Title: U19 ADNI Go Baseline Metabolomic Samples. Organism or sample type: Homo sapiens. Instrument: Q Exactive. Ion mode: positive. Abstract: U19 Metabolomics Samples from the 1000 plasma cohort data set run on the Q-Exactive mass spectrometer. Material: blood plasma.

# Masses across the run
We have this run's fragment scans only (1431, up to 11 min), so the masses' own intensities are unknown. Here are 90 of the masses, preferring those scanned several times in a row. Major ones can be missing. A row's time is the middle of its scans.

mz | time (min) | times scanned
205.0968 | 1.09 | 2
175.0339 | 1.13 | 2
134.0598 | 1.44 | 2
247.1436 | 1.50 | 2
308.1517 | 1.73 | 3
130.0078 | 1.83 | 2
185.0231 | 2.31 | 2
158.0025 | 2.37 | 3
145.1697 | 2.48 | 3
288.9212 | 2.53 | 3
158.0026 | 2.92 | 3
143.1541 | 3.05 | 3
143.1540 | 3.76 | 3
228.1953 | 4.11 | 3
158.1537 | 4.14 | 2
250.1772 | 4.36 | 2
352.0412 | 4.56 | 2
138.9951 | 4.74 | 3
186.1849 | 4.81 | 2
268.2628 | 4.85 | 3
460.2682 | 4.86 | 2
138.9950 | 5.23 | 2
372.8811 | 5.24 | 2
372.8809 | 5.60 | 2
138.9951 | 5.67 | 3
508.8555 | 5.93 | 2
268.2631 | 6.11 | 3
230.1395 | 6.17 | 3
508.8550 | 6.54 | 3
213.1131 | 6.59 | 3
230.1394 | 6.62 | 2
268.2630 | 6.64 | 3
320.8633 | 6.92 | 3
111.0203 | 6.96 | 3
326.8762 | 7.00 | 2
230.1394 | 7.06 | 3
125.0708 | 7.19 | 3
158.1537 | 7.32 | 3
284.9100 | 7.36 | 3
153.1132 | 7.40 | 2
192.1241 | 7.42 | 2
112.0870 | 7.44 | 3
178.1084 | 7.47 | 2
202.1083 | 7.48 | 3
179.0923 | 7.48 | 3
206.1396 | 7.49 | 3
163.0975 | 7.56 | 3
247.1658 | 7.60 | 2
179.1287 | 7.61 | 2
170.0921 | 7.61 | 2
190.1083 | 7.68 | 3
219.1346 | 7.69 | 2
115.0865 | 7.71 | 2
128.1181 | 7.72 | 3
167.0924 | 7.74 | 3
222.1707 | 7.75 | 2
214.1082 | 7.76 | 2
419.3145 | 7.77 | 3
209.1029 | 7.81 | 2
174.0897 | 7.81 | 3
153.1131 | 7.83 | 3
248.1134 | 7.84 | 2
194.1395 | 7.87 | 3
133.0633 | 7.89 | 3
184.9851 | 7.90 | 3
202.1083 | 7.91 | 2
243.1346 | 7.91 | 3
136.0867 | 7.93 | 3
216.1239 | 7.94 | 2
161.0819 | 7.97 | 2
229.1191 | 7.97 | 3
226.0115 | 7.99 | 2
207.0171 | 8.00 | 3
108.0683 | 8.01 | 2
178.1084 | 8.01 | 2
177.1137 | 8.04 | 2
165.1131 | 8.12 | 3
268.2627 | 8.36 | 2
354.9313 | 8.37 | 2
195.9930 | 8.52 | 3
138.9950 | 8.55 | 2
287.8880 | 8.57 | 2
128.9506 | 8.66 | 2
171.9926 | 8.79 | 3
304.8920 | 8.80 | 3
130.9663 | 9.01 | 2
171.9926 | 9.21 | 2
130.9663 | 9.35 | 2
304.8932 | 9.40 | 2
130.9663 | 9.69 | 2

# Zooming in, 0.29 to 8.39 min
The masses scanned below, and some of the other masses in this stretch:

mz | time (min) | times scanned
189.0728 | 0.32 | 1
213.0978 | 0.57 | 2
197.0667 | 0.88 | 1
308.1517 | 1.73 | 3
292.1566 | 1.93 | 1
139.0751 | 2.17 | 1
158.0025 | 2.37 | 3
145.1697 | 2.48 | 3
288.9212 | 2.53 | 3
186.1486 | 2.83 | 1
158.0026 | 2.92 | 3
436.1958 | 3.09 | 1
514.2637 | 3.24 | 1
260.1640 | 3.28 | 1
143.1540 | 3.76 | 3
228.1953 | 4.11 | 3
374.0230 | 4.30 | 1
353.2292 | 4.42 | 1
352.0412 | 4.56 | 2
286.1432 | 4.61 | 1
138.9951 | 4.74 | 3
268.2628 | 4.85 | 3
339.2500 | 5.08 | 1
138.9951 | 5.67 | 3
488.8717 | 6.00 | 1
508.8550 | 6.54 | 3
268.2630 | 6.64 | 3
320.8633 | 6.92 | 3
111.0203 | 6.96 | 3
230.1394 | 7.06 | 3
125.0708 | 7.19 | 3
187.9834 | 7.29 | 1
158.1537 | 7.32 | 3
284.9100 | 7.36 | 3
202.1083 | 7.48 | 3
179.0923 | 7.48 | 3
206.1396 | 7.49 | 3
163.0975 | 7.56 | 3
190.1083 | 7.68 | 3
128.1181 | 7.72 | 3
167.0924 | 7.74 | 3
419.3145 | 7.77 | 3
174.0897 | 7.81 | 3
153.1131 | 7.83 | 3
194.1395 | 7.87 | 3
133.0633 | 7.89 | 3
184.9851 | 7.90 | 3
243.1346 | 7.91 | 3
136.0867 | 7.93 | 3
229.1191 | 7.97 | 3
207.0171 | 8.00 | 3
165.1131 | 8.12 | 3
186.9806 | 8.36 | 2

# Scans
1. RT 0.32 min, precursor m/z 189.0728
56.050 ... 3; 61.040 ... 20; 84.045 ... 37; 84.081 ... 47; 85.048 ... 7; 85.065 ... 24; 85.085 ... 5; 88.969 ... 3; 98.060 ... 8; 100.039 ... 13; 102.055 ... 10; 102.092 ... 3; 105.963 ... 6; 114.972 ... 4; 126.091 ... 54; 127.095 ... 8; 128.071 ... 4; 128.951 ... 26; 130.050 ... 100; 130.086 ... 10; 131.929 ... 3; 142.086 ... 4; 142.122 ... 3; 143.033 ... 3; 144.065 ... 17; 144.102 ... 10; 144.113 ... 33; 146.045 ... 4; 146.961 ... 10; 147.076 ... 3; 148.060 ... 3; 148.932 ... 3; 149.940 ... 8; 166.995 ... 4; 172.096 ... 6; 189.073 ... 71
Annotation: Small ions: 144.065 C6H10NO3+, 130.050 C5H8NO3+.

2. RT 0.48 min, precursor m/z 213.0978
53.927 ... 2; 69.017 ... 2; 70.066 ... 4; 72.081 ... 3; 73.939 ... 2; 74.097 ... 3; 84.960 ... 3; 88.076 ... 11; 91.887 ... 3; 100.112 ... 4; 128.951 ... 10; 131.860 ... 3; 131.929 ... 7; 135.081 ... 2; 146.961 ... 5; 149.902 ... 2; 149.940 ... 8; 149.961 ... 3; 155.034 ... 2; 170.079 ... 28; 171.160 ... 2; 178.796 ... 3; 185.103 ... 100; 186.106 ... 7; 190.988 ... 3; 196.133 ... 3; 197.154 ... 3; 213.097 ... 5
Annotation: [M+H]+ of C8H12N4O3; best candidate, uncertain: CN(C=O)c1c(N)n(C)c(=O)n(C)c1=O. (p = 0.64).
Chance of each structure for C8H12N4O3 [M+H]+: CN(C=O)c1c(N)n(C)c(=O)n(C)c1=O: 0.64 | something else: 0.36
Assigned peaks: 88.076: C4H10NO+ | 170.079: C6H10N4O2+• | 185.103: C7H13N4O2+ (loss of CO) | 213.097: precursor

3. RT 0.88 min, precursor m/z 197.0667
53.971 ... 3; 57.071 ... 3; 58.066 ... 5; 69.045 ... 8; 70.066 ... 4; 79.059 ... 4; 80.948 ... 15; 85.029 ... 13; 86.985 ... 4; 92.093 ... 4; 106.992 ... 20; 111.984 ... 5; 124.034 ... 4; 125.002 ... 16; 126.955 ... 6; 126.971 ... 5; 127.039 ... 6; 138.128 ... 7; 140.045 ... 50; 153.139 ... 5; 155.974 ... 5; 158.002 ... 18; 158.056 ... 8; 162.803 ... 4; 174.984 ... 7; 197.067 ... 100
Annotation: Ion C7H9N4O3+, likely [M+H]+ of C7H8N4O3; structure open.

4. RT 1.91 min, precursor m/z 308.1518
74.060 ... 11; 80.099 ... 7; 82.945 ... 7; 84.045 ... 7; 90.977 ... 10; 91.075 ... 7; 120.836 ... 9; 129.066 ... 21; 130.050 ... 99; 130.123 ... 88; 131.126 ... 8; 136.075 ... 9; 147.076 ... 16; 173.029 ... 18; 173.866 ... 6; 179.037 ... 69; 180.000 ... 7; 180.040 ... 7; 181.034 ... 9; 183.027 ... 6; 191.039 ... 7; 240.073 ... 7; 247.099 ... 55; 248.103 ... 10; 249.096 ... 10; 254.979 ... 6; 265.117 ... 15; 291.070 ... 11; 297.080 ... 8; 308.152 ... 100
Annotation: The ion is C16H23ClN3O+. (p = 1.00). Likely class: Quinolines and derivatives.
Assigned peaks: 74.060: C3H8NO+ | 84.045: C4H6NO+ | 130.123: C7H16NO+ | 136.075: C8H10NO+ | 179.037: C9H8ClN2+ | 247.099: C14H16ClN2+ (loss of C2H7NO) | 308.152: precursor

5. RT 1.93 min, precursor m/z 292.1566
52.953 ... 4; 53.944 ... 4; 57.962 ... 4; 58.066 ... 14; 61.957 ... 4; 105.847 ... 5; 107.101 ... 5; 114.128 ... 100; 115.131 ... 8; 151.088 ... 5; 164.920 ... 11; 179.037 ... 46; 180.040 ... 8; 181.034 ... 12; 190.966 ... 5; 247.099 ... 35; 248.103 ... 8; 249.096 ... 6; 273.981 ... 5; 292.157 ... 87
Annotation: Mass differences fit C2H7N to 247.099. Small ions: 114.128 C7H16N+. Formula candidates: C13H26NO4S+ 0.29.

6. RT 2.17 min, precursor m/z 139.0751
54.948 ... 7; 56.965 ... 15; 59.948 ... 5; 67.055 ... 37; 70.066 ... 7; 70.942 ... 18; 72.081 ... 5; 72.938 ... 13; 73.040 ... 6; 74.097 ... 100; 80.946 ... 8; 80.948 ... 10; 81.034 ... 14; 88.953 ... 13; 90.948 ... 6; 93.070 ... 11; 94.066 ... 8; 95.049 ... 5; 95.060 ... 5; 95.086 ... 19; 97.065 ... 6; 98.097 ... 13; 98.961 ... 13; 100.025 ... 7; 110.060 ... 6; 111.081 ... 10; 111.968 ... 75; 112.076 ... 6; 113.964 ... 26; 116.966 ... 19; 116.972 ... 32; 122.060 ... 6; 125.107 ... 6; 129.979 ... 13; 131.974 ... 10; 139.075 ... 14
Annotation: Ion C8H11O2+, likely [M+H]+ of C8H10O2; structure open. Some main peaks are unassigned, so the spectrum may be mixed.

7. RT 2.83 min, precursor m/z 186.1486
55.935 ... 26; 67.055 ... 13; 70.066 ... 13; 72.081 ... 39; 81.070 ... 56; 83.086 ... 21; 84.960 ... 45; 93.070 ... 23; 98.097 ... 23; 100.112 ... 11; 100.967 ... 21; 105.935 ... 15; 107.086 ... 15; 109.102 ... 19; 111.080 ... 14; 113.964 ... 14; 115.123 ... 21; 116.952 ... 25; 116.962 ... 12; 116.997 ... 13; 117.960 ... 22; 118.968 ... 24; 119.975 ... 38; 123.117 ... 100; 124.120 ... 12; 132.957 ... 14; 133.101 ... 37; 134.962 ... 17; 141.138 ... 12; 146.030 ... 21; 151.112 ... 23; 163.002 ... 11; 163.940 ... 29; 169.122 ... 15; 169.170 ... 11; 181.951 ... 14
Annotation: The ion is C10H20NO2+.

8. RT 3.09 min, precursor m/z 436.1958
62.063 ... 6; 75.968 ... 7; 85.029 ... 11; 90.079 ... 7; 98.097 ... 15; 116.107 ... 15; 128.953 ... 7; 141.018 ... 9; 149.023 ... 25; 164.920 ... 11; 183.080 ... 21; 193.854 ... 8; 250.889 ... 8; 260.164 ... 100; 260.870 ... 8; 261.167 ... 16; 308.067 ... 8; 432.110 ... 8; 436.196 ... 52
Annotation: [M+H]+ of C22H29NO8; probably Propranolol glucuronide, CC(C)NCC(COc1cccc2ccccc12)OC1OC(C(=O)O)C(O)C(O)C1O or a near isomer. (p = 0.75).
Assigned peaks: 85.029: C4H5O2+ | 98.097: C6H12N+ | 116.107: C6H14NO+ | 141.018: C6H5O4+ | 149.023: C8H5O3+ | 183.080: C13H11O+ | 260.164: C16H22NO2+ | 436.196: precursor

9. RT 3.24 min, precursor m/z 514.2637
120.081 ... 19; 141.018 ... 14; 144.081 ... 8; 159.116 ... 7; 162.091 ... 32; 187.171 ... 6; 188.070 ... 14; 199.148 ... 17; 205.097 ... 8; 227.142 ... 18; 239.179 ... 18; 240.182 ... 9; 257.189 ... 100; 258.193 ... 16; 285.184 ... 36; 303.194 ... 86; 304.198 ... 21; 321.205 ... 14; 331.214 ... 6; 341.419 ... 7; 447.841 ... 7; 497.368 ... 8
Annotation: The ion is C25H40NO10+. A better scan would help confirm this. (p = 0.96).
Assigned peaks: 141.018: C6H5O4+ | 159.116: C12H15+ | 162.091: C10H12NO+ | 188.070: C11H10NO2+ | 199.148: C15H19+ | 227.142: C16H19O+ | 239.179: C18H23+ | 257.189: C18H25O+ | 285.184: C19H25O2+ | 303.194: C19H27O3+

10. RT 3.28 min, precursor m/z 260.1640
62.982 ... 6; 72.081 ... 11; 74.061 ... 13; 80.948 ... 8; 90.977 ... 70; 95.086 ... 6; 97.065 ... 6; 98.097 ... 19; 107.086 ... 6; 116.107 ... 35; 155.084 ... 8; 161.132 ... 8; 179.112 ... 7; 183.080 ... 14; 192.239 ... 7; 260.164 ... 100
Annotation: Ion C16H22NO2+, likely [M+H]+ of C16H21NO2; structure open.

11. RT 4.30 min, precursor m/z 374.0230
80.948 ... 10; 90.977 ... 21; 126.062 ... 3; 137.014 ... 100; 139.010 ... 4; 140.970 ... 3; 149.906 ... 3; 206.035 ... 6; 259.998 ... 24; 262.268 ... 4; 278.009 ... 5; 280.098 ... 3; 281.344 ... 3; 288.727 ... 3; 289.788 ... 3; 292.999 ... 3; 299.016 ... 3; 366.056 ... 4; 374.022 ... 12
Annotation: [M+Na]+ of C14H13N3O4S2, probably Meloxicam, Cc1cnc(NC(=O)C2=C(O)c3ccccc3S(=O)(=O)N2C)s1. (p = 0.79). Likely class: Benzothiazines. This ion alone may not settle the call.
Assigned peaks: 137.014: C4H6N2NaS+ | 259.998: C10H7NNaO4S+ | 374.022: precursor

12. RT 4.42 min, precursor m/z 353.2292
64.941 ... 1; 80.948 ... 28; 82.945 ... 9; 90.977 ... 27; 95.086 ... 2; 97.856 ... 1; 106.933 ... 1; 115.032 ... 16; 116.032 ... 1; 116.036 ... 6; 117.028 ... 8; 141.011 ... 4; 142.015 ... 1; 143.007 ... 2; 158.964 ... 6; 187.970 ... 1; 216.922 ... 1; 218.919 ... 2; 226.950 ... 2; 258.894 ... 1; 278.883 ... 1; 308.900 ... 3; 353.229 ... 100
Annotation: The ion is C18H34NaO5+. This ion alone may not settle the call.

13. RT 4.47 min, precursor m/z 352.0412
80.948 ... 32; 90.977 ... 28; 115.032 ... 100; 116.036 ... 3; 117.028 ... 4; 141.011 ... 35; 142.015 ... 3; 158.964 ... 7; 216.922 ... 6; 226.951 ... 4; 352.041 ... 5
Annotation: [M+H]+ of C14H13N3O4S2, probably Meloxicam, Cc1cnc(NC(=O)C2=C(O)c3ccccc3S(=O)(=O)N2C)s1. (p = 0.86).
Chance of each structure for C14H13N3O4S2 [M+H]+: Meloxicam, Cc1cnc(NC(=O)C2=C(O)c3ccccc3S(=O)(=O)N2C)s1: 0.86 | CN1C(C(=O)N=c2sccn2C)=C(O)c2ccccc2S1(=O)=O (in silico): 0.03 | something else: 0.11
Assigned peaks: 115.032: C4H7N2S+ from *Nc1ncc(C)s1 | 141.011: C5H5N2OS+ from *C(=O)Nc1ncc(C)s1 | 352.041: precursor

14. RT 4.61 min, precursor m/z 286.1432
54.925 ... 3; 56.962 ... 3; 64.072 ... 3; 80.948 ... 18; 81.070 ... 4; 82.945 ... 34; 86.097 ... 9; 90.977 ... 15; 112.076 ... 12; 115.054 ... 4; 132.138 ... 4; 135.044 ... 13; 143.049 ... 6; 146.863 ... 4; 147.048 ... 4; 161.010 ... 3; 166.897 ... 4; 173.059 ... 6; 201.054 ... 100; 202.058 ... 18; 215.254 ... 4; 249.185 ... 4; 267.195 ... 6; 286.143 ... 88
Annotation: [M+H]+ of C17H19NO3, probably Piperine, O=C(C=CC=Cc1ccc2c(c1)OCO2)N1CCCCC1. (p = 0.88). Likely class: Benzodioxoles.
Chance of each structure for C17H19NO3 [M+H]+: Piperine, O=C(C=CC=Cc1ccc2c(c1)OCO2)N1CCCCC1: 0.88 | something else: 0.12
Assigned peaks: 86.097: C5H12N+ from *N1CCCCC1 | 112.076: C6H10NO+ from *C(=O)N1CCCCC1 | 115.054: C9H7+ | 135.044: C8H7O2+ | 143.049: C10H7O+ | 173.059: C11H9O2+ from *C=CC=Cc1ccc2c(c1)OCO2 | 201.054: C12H9O3+ from *C(=O)C=CC=Cc1ccc2c(c1)OCO2 | 286.143: precursor

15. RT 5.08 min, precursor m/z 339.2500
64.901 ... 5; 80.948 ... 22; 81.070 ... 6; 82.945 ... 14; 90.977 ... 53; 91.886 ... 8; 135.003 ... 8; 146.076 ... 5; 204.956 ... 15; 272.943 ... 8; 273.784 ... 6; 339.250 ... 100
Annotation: The ion is C18H36NaO4+. A better scan would help confirm this. Some main peaks are unassigned, so the spectrum may be mixed.

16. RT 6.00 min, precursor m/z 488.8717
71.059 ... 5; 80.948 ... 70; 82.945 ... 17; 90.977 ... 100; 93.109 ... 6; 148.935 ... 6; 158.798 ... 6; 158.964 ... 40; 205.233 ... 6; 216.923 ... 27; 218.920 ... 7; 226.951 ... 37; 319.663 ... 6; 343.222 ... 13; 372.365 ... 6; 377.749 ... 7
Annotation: Reads as inorganic or metal-containing ion. (p = 0.80)

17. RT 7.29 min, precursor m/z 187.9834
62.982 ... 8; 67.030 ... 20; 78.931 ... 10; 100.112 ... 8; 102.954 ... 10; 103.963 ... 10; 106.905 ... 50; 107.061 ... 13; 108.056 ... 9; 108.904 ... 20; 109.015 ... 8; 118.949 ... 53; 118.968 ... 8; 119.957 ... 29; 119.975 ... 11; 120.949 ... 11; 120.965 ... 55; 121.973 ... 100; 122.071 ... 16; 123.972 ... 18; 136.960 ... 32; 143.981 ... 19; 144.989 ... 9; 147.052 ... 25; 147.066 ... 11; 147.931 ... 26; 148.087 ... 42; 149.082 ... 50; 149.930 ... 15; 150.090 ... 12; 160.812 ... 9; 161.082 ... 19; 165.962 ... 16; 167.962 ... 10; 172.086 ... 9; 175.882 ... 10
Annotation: Reads as inorganic or metal-containing ion. (p = 0.80)

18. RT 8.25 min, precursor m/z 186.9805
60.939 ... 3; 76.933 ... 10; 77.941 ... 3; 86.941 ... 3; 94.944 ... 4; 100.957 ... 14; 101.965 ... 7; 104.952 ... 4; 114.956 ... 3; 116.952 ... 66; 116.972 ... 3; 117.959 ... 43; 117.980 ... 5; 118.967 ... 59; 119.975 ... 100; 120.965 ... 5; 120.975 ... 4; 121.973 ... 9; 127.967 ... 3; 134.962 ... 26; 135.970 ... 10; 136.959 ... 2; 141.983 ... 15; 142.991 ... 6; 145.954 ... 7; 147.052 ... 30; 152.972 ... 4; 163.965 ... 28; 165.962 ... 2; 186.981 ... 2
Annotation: Reads as inorganic or metal-containing ion. (p = 0.80)

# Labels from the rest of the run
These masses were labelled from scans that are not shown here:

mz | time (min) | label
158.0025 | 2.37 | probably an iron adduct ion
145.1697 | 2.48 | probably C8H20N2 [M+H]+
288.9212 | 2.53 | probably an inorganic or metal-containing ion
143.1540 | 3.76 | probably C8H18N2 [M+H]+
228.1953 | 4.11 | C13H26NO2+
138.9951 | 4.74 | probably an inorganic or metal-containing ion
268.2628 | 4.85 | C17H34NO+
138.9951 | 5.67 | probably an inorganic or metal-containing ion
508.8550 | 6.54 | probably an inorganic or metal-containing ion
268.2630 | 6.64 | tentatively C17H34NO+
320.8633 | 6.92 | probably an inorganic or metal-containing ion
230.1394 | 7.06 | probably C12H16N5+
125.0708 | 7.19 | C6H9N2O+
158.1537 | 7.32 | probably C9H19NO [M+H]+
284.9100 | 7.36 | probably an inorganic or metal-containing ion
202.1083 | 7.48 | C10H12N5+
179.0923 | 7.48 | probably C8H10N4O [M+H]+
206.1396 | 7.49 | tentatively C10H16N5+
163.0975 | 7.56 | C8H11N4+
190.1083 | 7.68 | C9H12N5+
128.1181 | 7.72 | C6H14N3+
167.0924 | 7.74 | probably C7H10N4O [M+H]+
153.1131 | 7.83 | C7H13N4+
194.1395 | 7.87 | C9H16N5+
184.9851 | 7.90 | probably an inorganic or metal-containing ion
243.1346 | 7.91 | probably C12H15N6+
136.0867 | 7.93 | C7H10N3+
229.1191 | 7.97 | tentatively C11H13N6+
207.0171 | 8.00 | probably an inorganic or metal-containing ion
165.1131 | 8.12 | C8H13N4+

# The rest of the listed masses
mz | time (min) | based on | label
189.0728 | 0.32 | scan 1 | no label
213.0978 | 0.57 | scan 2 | tentatively CN(C=O)c1c(N)n(C)c(=O)n(C)c1=O, C8H12N4O3 [M+H]+
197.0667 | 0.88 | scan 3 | probably C7H8N4O3 [M+H]+
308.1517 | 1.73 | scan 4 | C16H23ClN3O+
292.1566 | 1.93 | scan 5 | no label
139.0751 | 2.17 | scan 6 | probably C8H10O2 [M+H]+ (the spectrum may be mixed)
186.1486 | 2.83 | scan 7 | probably C10H20NO2+
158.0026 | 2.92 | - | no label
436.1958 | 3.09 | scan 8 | likely Propranolol glucuronide or an isomer, C22H29NO8 [M+H]+
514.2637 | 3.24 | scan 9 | probably C25H40NO10+
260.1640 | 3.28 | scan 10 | probably C16H21NO2 [M+H]+
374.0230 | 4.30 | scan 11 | likely Meloxicam, C14H13N3O4S2 [M+Na]+
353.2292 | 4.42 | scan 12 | probably C18H34NaO5+
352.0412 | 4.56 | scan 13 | likely Meloxicam, C14H13N3O4S2 [M+H]+
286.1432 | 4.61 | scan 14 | likely Piperine, C17H19NO3 [M+H]+
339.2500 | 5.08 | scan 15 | probably C18H36NaO4+ (the spectrum may be mixed)
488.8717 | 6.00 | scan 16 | probably an inorganic or metal-containing ion
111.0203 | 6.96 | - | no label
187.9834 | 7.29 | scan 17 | probably an inorganic or metal-containing ion
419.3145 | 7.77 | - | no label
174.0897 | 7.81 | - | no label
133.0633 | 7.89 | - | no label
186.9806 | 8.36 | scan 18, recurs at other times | probably an inorganic or metal-containing ion (perhaps background, or a peak's tail)